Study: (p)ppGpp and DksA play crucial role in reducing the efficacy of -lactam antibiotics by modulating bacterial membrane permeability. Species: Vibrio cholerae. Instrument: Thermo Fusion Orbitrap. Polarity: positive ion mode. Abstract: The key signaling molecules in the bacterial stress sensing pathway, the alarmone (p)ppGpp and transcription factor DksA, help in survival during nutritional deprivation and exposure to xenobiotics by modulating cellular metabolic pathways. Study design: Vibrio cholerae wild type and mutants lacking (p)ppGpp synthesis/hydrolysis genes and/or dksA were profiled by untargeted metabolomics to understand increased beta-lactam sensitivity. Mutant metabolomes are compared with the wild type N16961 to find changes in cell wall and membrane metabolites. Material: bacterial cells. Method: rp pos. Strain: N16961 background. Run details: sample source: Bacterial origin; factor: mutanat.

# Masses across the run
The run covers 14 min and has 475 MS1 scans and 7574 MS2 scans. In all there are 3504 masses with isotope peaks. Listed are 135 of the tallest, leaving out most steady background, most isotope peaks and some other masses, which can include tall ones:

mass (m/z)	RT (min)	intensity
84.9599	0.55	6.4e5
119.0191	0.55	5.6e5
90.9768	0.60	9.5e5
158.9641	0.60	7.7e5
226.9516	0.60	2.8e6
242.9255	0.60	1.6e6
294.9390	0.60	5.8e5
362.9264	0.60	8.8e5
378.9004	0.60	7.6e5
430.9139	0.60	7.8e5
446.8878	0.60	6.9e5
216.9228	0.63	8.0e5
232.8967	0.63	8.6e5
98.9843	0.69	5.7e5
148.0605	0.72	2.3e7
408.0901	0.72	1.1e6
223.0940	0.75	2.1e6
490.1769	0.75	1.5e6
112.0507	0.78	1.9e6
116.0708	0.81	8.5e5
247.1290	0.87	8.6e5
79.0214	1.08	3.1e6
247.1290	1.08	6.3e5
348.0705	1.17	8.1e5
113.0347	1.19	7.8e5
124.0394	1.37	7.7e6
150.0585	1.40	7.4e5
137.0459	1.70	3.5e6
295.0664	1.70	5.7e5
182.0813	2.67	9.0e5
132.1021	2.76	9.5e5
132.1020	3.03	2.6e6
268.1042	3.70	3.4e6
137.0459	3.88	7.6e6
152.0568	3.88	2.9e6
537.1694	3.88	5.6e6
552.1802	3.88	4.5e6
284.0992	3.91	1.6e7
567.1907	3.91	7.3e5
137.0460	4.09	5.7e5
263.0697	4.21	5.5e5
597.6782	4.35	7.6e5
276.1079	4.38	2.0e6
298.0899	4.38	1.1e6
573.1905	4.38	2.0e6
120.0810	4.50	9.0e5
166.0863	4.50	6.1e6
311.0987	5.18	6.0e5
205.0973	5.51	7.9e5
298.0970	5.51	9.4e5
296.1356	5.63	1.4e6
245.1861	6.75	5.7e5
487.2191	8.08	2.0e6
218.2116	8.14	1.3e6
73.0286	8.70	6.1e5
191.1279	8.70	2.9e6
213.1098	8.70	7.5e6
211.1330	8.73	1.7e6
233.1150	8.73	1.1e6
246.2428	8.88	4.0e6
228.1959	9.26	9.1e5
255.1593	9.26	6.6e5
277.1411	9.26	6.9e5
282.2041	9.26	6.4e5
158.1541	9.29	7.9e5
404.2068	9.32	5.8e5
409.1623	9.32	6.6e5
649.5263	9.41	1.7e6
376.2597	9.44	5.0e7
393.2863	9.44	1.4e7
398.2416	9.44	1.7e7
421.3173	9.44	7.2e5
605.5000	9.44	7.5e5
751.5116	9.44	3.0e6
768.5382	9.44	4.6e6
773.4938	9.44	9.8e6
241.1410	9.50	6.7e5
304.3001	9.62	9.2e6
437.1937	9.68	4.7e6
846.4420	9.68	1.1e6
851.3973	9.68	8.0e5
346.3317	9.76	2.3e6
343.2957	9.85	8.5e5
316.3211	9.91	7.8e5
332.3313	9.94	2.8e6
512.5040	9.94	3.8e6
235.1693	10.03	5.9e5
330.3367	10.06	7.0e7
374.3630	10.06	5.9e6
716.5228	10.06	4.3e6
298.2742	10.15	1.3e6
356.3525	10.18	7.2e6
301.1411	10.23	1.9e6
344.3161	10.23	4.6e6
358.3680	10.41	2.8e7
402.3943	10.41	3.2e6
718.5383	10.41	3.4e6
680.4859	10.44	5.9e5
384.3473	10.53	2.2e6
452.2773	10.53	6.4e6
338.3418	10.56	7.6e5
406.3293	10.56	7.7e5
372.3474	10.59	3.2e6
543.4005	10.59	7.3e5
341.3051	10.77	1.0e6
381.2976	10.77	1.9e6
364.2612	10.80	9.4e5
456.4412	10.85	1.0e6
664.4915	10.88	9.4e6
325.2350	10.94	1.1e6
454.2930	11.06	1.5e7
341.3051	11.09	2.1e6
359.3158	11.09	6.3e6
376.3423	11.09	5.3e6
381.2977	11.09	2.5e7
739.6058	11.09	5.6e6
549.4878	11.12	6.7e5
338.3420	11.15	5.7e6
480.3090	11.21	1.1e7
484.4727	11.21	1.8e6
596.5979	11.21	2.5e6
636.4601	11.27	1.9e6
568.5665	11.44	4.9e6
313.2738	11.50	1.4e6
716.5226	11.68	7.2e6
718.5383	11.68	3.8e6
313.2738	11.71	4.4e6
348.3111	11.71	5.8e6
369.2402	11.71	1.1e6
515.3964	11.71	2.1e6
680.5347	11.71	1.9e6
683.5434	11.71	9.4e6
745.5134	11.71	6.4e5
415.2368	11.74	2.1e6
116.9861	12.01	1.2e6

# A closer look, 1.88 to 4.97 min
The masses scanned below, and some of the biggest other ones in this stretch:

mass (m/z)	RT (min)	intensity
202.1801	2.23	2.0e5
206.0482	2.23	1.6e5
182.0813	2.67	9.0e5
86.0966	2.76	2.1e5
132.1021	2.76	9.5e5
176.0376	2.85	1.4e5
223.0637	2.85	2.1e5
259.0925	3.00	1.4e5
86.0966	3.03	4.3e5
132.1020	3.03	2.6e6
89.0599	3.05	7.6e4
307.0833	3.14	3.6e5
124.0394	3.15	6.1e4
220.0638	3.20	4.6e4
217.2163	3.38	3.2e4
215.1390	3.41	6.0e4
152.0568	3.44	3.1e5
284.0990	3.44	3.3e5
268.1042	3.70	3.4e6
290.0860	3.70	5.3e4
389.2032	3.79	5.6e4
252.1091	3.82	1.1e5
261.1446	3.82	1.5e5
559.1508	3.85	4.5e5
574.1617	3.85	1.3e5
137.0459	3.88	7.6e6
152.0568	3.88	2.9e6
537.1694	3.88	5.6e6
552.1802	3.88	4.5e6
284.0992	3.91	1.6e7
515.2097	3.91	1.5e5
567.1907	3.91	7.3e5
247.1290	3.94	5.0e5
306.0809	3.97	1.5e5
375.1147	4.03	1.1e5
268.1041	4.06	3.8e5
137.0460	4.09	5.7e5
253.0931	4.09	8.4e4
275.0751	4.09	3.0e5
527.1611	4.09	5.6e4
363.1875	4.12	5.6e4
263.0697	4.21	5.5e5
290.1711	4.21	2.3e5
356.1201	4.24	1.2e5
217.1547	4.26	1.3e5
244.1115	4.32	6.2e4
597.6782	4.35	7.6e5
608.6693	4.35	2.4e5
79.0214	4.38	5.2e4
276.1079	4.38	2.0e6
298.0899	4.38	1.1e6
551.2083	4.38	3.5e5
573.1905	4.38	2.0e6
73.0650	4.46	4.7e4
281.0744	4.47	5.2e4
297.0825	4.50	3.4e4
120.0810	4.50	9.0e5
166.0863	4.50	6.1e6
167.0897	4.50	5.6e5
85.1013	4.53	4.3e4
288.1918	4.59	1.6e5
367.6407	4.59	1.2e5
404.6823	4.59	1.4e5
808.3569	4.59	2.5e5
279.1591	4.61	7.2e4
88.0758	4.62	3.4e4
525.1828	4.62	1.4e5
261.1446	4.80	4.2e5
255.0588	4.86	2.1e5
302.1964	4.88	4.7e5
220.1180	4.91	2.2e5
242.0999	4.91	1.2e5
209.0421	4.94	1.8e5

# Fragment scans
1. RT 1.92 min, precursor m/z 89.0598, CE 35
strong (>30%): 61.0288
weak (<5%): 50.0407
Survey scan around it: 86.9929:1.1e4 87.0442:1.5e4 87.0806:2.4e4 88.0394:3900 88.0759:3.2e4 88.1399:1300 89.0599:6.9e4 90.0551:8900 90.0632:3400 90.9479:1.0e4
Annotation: Ion formula C4H9O2+; adduct and structure open. Confidence 1.00.
Ranked candidates for C4H8O2 [M+H]+:
Ethyl acetate, CCOC(C)=O, p=0.13
Isopropyl formate, CC(C)OC=O, p=0.04
not listed, p=0.83
Assigned peaks:
m/z 61.0288 C2H5O2+

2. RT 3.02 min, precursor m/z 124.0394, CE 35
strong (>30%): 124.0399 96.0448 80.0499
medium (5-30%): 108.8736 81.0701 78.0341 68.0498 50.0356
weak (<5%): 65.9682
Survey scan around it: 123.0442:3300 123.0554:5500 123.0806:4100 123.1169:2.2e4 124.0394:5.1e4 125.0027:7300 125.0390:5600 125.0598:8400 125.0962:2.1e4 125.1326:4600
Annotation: Ion formula C6H6NO2+; adduct and structure open. Confidence 1.00.
Assigned peaks:
m/z 68.0498 C4H6N+
m/z 78.0341 C5H4N+
m/z 80.0499 C5H6N+
m/z 96.0448 C5H6NO+
m/z 124.0399 precursor

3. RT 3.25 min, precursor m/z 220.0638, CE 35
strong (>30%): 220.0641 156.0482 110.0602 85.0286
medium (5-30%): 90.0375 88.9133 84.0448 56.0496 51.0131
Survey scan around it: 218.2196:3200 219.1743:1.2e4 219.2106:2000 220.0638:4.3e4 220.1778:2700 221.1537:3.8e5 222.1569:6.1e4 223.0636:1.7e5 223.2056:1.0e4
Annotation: Ion formula C8H14NO4S+; adduct and structure open. Confidence 0.99. Likely class: Carboxylic acids and derivatives.
Assigned peaks:
m/z 56.0496 C3H6N+
m/z 84.0448 C4H6NO+
m/z 85.0286 C4H5O2+
m/z 90.0375 C3H8NS+
m/z 110.0602 C6H8NO+
m/z 156.0482 C7H10NOS+
m/z 220.0641 precursor

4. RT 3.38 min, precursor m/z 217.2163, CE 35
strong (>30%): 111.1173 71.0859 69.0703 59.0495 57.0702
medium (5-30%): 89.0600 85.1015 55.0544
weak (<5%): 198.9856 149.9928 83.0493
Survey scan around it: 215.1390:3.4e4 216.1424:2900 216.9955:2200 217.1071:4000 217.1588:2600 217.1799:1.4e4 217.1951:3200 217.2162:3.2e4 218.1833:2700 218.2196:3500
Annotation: C13H29O2+; most likely C13H28O2 as [M+H]+. No structure assigned. Confidence 0.99.
Assigned peaks:
m/z 55.0544 C4H7+
m/z 57.0702 C4H9+
m/z 59.0495 C3H7O+
m/z 69.0703 C5H9+
m/z 71.0859 C5H11+
m/z 85.1015 C6H13+
m/z 111.1173 C8H15+

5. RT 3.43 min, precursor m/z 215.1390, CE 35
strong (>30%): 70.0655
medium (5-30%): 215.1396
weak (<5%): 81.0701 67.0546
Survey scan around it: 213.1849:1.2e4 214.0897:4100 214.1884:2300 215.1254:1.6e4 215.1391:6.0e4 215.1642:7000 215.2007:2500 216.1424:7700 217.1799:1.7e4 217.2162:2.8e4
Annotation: Tentative composition C10H19N2O3+. Confidence 0.71.
Assigned peaks:
m/z 70.0655 C4H8N+
m/z 215.1396 precursor

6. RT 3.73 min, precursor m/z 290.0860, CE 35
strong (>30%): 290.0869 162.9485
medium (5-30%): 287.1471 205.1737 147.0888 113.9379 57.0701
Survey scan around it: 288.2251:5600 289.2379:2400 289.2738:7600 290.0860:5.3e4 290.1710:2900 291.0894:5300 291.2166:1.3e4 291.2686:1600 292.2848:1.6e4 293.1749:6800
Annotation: Ion formula C10H13N5NaO4+; adduct and structure open. This ion alone may not settle the call.

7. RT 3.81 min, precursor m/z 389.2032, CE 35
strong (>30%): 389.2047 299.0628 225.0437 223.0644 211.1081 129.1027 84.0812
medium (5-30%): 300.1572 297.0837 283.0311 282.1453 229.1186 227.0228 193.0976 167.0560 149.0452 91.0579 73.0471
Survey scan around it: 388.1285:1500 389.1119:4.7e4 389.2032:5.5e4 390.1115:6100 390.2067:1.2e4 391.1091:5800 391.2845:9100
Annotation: Reads as siloxane background ion. Confidence 0.95.

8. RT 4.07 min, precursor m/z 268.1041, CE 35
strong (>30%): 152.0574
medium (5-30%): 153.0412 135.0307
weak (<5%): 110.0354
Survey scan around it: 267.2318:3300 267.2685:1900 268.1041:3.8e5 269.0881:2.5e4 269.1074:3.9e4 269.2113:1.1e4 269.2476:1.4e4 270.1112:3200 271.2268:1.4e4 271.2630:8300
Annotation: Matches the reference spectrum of 2'-Deoxyguanosine. Formula C10H13N5O4, ion [M+H]+, structure N=c1nc(O)c2ncn(C3CC(O)C(CO)O3)c2[nH]1.
Assigned peaks:
m/z 110.0354 C4H4N3O+
m/z 135.0307 C5H3N4O+
m/z 152.0574 C5H6N5O+ from *n1cnc2c(O)nc(=N)[nH]c21
m/z 153.0412 C5H5N4O2+

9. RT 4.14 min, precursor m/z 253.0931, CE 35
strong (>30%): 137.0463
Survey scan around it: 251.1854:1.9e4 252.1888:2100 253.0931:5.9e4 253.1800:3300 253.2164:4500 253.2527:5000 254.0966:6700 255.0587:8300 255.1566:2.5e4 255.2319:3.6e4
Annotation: Neutral formula C10H12N4O4 ([M+H]+); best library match Deoxyinosine, SMILES O=c1[nH]cnc2c1ncn2C1CC(O)C(CO)O1.
Assigned peaks:
m/z 137.0463 C5H5N4O+ from *n1cnc2c(=O)[nH]cnc21

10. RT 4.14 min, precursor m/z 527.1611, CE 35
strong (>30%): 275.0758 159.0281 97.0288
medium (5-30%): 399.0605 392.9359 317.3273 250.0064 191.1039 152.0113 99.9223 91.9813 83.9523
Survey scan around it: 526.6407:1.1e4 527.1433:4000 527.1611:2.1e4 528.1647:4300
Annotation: Elutes with scan 9, and the two masses fit one molecule, C10H12N4O4, as [M+H]+ there and [2M+Na]+ here. [2M+Na]+ of C10H12N4O4; a weak lead is Deoxyinosine, O=c1[nH]cnc2c1ncn2C1CC(O)C(CO)O1 or something close to it. This ion alone may not settle the call. Confidence 0.68.
Assigned peaks:
m/z 97.0288 C5H5O2+
m/z 159.0281 C5H4N4NaO+

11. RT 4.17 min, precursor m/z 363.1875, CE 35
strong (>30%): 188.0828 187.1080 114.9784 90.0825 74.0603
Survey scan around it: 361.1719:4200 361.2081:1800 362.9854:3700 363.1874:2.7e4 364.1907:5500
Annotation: Tentative composition C14H27N4O7+. This scan alone may not settle the call. Confidence 0.76.
Assigned peaks:
m/z 74.0603 C3H8NO+
m/z 187.1080 C8H15N2O3+
m/z 188.0828 C10H10N3O+

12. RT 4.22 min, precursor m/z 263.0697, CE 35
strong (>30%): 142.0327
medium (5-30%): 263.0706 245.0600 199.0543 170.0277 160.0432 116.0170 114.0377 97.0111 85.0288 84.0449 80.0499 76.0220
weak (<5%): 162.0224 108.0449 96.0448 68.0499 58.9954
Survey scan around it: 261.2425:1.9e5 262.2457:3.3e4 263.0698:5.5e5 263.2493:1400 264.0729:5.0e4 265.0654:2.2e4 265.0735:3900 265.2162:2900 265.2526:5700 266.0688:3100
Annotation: Ion formula C9H15N2O5S+; adduct and structure open. Confidence 0.99.
Ranked candidates for C9H16N2O6S [M+H-H2O]+:
O=C(O)CCC(O)NC(CS)C(=O)NCC(=O)O (in silico), p=0.16
not listed, p=0.84
Assigned peaks:
m/z 58.9954 C2H3S+
m/z 76.0220 C2H6NS+
m/z 80.0499 C5H6N+
m/z 84.0449 C4H6NO+
m/z 85.0288 C4H5O2+
m/z 97.0111 C5H5S+
m/z 114.0377 C5H8NS+
m/z 116.0170 C4H6NOS+
m/z 142.0327 C6H8NOS+
m/z 160.0432 C6H10NO2S+
m/z 170.0277 C7H8NO2S+
m/z 199.0543 C8H11N2O2S+
m/z 245.0600 C9H13N2O4S+
m/z 263.0706 precursor

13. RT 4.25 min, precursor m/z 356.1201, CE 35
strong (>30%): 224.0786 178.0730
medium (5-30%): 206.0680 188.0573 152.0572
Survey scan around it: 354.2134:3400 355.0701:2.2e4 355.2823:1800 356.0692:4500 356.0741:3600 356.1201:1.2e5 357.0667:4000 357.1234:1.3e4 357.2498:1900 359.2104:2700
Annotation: C13H18N5O7+; most likely C13H17N5O7 as [M+H]+. No structure assigned. Confidence 0.99.
Ranked candidates for C13H17N5O7 [M+H]+:
CC(Nc1nc(O)c2ncn(C3OC(CO)C(O)C3O)c2n1)C(=O)O, p=0.24
O=C(O)CCNc1nc2c(ncn2C2OC(CO)C(O)C2O)c(=O)[nH]1, p=0.04
CC(=O)C(O)Nc1nc2c(ncn2C2OC(CO)C(O)C2O)c(=O)[nH]1 (in silico), p=0.04
not listed, p=0.68
Assigned peaks:
m/z 152.0572 C5H6N5O+
m/z 178.0730 C7H8N5O+
m/z 188.0573 C8H6N5O+
m/z 206.0680 C8H8N5O2+
m/z 224.0786 C8H10N5O3+

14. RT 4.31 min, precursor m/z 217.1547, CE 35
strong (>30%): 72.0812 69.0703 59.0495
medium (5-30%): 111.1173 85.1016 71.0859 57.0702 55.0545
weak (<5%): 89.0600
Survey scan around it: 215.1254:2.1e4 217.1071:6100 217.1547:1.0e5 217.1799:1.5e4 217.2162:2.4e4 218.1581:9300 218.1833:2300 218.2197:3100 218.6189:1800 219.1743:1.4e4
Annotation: C10H21N2O3+; most likely C10H20N2O3 as [M+H]+. No structure assigned. Confidence 0.96.
Assigned peaks:
m/z 55.0545 C4H7+
m/z 57.0702 C4H9+
m/z 59.0495 C3H7O+
m/z 69.0703 C5H9+
m/z 71.0859 C5H11+
m/z 72.0812 C4H10N+
m/z 85.1016 C6H13+
m/z 111.1173 C8H15+

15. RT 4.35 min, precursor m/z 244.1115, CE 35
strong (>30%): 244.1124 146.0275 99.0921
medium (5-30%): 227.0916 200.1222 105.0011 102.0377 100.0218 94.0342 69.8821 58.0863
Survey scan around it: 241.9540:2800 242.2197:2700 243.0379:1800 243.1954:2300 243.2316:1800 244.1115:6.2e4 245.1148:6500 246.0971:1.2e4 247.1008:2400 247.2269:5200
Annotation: Tentative composition C10H18N3O2S+. Confidence 0.81.
Assigned peaks:
m/z 99.0921 C5H11N2+
m/z 100.0218 C4H6NS+
m/z 102.0377 C4H8NS+
m/z 105.0011 C3H5O2S+
m/z 146.0275 C5H8NO2S+
m/z 200.1222 C9H18N3S+
m/z 244.1124 precursor

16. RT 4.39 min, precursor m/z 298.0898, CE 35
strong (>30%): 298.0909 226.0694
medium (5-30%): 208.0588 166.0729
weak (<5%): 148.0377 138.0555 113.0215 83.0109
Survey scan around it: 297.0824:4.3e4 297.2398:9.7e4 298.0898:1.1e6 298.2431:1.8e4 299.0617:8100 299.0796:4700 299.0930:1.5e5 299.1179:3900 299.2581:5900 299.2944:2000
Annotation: C11H17NNaO7+; most likely C11H17NO7 as [M+Na]+. No structure assigned. Confidence 0.91.
Ranked candidates for C11H17NO7 [M+Na]+:
CC(O)=NC1C2OCC(O2)C(O)C1OC(C)C(=O)O, p=0.45
CC(=O)NC1C2COC(O2)C(O)C1OC(C)C(=O)O, p=0.09
not listed, p=0.46
Assigned peaks:
m/z 83.0109 C2H4NaO2+
m/z 113.0215 C3H6NaO3+
m/z 208.0588 C8H11NNaO4+
m/z 226.0694 C8H13NNaO5+
m/z 298.0909 precursor

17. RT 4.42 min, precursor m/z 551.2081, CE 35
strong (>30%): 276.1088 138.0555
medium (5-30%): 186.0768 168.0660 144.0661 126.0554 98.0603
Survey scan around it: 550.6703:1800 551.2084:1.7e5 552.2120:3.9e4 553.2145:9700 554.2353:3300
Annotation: Appears at about the same time as scan 16, and together they fit one molecule, C11H17NO7, as [M+Na]+ there and [2M+H]+ here. So this ion is probably C22H35N2O14+.
Assigned peaks:
m/z 98.0603 C5H8NO+
m/z 126.0554 C6H8NO2+
m/z 138.0555 C7H8NO2+
m/z 144.0661 C6H10NO3+
m/z 168.0660 C8H10NO3+
m/z 186.0768 C8H12NO4+
m/z 276.1088 C11H18NO7+

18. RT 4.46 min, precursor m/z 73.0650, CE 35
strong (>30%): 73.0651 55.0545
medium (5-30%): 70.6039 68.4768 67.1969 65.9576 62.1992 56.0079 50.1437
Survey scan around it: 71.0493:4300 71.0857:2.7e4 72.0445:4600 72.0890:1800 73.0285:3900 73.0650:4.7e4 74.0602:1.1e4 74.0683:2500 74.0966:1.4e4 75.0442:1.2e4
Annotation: Ion formula C4H9O+; adduct and structure open. Much of the strong signal is not assigned to this ion.

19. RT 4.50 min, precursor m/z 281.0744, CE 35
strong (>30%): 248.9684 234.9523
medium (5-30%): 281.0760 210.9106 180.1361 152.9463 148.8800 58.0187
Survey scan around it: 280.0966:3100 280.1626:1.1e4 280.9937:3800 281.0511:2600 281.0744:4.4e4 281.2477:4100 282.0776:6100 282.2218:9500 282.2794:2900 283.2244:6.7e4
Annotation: Ion formula C10H14N2NaO6+; adduct and structure open. This ion alone may not settle the call. Much of the strong signal is not assigned to this ion.

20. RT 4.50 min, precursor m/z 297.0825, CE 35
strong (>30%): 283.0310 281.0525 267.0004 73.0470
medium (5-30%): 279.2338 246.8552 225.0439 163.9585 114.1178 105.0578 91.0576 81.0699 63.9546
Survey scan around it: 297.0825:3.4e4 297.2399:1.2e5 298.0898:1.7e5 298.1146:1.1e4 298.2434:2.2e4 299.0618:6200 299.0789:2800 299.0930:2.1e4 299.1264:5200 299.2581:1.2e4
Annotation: Probably not a sample metabolite as such: iron adduct ion, FeC10H25O4S+. Confidence 0.68. The spectrum may be mixed.

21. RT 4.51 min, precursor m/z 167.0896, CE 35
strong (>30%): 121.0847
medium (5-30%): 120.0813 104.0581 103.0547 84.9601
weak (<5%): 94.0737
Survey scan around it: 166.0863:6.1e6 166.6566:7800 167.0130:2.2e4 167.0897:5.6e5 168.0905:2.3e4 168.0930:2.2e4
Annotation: Ion formula C9H12NO2+; adduct and structure open. What was isolated is the M+1 isotope of that ion.

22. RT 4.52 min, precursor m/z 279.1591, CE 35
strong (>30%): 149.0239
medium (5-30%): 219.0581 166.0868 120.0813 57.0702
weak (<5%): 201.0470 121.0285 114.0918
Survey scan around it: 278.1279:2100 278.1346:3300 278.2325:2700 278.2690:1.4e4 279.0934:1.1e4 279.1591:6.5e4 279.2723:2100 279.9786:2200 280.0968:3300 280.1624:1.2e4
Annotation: Ranked ion formulas (unconfirmed): C16H23O4+, score 0.74. Top candidate: [M+H]+ of C16H22O4. Assuming C16H23O4+: fragments: 149.0239 C8H5O3+, 57.0702 C4H9+.

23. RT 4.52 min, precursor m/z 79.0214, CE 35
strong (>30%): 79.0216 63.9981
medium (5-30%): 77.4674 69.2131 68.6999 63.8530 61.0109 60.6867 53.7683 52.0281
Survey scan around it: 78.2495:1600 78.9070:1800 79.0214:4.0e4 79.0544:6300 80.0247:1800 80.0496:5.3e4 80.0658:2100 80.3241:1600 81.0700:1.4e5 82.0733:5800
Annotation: C2H7OS+; most likely C2H6OS as [M+H]+. No structure assigned. Confidence 0.75.
Ranked candidates for C2H6OS [M+H]+:
Dimethyl sulfoxide, C[S+](C)[O-], p=0.15
not listed, p=0.85
Assigned peaks:
m/z 61.0109 C2H5S+
m/z 79.0216 precursor

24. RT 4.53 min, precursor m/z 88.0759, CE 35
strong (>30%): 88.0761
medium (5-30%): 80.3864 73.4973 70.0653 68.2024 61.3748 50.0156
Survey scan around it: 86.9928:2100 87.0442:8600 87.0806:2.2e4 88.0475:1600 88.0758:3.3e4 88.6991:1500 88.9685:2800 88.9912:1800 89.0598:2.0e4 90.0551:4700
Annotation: Ion formula C4H10NO+; adduct and structure open. This scan alone may not settle the call.

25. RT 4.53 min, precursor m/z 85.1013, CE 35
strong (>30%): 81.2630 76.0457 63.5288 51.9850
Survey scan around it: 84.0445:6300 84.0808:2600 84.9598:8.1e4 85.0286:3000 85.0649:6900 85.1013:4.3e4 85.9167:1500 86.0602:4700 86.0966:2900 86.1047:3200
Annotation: Tentative composition C6H13+. This scan alone may not settle the call. Much of the strong signal is not assigned to this ion. The spectrum may be mixed.

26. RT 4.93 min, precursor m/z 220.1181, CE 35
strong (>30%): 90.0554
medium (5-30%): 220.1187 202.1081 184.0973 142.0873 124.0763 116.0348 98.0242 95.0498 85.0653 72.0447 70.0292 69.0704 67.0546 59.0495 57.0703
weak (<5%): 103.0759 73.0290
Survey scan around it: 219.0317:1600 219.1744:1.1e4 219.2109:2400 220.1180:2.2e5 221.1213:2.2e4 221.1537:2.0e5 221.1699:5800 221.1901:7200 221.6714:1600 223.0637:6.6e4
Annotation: Putatively pantothenic acid (C9H17NO5, [M+H]+): CC(C)(CO)C(O)C(=O)NCCC(=O)O.
Assigned peaks:
m/z 57.0703 C4H9+
m/z 59.0495 C3H7O+
m/z 67.0546 C5H7+
m/z 69.0704 C5H9+
m/z 70.0292 C3H4NO+
m/z 72.0447 C3H6NO+
m/z 73.0290 C3H5O2+
m/z 85.0653 C5H9O+
m/z 90.0554 C3H8NO2+
m/z 95.0498 C6H7O+
m/z 98.0242 C4H4NO2+
m/z 103.0759 C5H11O2+ from *C(O)C(C)(C)CO
m/z 116.0348 C4H6NO3+ from *C(=O)NCCC(=O)O
m/z 124.0763 C7H10NO+
m/z 142.0873 C7H12NO2+
m/z 184.0973 C9H14NO3+
m/z 202.1081 C9H16NO4+
m/z 220.1187 precursor

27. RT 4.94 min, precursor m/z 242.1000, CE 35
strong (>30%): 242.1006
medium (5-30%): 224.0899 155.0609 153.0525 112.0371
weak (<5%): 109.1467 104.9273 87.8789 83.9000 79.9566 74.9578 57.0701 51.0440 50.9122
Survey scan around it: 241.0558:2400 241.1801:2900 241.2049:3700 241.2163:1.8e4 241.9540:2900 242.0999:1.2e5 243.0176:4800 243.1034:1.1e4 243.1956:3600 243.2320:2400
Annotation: Elutes with scan 26, and together they fit one molecule, C9H17NO5, as [M+H]+ there and [M+Na]+ here. Likely pantothenic acid, CC(C)(CO)C(O)C(=O)NCCC(=O)O or a close isomer (C9H17NO5, [M+Na]+).

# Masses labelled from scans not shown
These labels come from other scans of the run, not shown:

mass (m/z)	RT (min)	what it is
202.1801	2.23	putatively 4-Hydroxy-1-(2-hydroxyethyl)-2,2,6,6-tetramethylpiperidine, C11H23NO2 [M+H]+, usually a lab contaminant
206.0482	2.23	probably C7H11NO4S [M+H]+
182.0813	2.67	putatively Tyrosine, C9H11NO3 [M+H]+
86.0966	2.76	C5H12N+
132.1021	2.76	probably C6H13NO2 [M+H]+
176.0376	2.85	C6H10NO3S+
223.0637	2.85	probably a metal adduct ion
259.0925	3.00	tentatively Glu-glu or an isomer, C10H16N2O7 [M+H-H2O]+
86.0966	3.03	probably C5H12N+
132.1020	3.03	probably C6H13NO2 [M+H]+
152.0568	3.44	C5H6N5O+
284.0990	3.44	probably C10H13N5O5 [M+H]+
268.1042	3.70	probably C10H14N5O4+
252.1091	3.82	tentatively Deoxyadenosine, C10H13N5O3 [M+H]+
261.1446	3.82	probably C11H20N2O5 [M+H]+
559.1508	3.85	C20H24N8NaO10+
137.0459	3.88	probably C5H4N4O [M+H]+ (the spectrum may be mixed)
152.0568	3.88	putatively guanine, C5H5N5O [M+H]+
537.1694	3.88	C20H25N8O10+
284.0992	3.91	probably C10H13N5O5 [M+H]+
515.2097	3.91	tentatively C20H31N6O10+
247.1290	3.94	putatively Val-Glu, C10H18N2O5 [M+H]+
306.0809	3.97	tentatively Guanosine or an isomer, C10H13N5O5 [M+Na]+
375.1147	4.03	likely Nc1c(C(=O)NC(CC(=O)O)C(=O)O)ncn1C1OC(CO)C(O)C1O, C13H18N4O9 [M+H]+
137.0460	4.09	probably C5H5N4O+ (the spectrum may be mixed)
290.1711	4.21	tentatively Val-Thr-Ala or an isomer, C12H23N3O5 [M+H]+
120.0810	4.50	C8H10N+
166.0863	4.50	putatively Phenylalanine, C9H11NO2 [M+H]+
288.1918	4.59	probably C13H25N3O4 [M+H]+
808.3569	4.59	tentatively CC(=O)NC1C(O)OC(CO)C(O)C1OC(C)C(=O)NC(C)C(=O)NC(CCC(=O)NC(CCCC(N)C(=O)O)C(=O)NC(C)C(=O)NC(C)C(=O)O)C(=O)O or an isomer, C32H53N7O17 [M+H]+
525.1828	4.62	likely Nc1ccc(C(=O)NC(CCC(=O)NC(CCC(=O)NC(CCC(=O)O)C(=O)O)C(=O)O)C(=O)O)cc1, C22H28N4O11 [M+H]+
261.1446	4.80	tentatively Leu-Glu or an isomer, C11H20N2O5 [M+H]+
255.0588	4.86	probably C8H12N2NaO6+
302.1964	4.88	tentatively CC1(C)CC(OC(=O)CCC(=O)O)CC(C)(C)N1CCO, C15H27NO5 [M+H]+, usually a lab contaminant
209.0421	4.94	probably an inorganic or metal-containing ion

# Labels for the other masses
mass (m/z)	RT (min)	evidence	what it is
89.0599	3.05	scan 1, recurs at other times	C4H9O2+ (perhaps background, or a peak's tail)
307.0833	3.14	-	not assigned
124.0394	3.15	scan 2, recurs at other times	C6H6NO2+ (perhaps background, or a peak's tail)
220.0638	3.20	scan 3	C8H14NO4S+
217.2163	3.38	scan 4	probably C13H28O2 [M+H]+
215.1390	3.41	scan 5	tentatively C10H19N2O3+
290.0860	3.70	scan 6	probably C10H13N5NaO4+
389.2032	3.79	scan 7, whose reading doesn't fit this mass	not assigned
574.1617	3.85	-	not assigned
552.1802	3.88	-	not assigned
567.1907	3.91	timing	probably [2M+H]+ of the molecule that gives 284.0992 (C10H13N5O5)
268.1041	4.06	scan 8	putatively 2'-Deoxyguanosine, C10H13N5O4 [M+H]+
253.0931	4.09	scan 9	putatively Deoxyinosine, C10H12N4O4 [M+H]+
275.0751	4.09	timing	probably [M+Na]+ of the molecule that gives 253.0931 (putatively Deoxyinosine)
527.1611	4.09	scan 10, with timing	probably [2M+Na]+ of the molecule that gives 253.0931 (putatively Deoxyinosine)
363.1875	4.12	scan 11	tentatively C14H27N4O7+
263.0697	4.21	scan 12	C9H15N2O5S+
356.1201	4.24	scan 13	probably C13H17N5O7 [M+H]+
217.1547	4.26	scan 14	probably C10H20N2O3 [M+H]+
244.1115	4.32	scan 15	tentatively C10H18N3O2S+
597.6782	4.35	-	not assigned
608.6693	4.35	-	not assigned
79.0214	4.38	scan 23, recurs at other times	probably C2H6OS [M+H]+ (perhaps background, or a peak's tail)
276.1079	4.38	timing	probably [M+H]+ of the molecule that gives 298.0899 (C11H17NO7)
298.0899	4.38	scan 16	probably C11H17NO7 [M+Na]+
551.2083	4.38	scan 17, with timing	probably [2M+H]+ of the molecule that gives 298.0899 (C11H17NO7)
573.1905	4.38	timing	probably [2M+Na]+ of the molecule that gives 298.0899 (C11H17NO7)
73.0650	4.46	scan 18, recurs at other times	probably C4H9O+ (the spectrum may be mixed) (perhaps background, or a peak's tail)
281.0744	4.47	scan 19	probably C10H14N2NaO6+ (the spectrum may be mixed)
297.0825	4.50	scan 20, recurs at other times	probably an iron adduct ion (perhaps background, or a peak's tail)
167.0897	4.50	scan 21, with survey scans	probably an isotope peak of 166.0863
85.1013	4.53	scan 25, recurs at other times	tentatively C6H13+ (the spectrum may be mixed) (perhaps background, or a peak's tail)
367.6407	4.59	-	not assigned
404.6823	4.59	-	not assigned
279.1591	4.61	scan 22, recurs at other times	not assigned (perhaps background, or a peak's tail)
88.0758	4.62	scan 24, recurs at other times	probably C4H10NO+ (perhaps background, or a peak's tail)
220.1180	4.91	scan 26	putatively pantothenic acid, C9H17NO5 [M+H]+
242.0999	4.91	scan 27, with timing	probably [M+Na]+ of the molecule that gives 220.1180 (putatively pantothenic acid)

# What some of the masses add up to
- At 3.91 min, 2 masses probably come from one molecule, C10H13N5O5: 284.0992 [M+H]+ and 567.1907 [2M+H]+.
- At 4.09 min, 3 masses probably come from one molecule, putatively Deoxyinosine (C10H12N4O4): 253.0931 [M+H]+, 275.0751 [M+Na]+ and 527.1611 [2M+Na]+.
- At 4.38 min, 4 masses probably come from one molecule, C11H17NO7: 298.0899 [M+Na]+, 276.1079 [M+H]+, 551.2083 [2M+H]+ and 573.1905 [2M+Na]+.
- At 4.91 min, 2 masses probably come from one molecule, putatively pantothenic acid (C9H17NO5): 220.1180 [M+H]+ and 242.0999 [M+Na]+.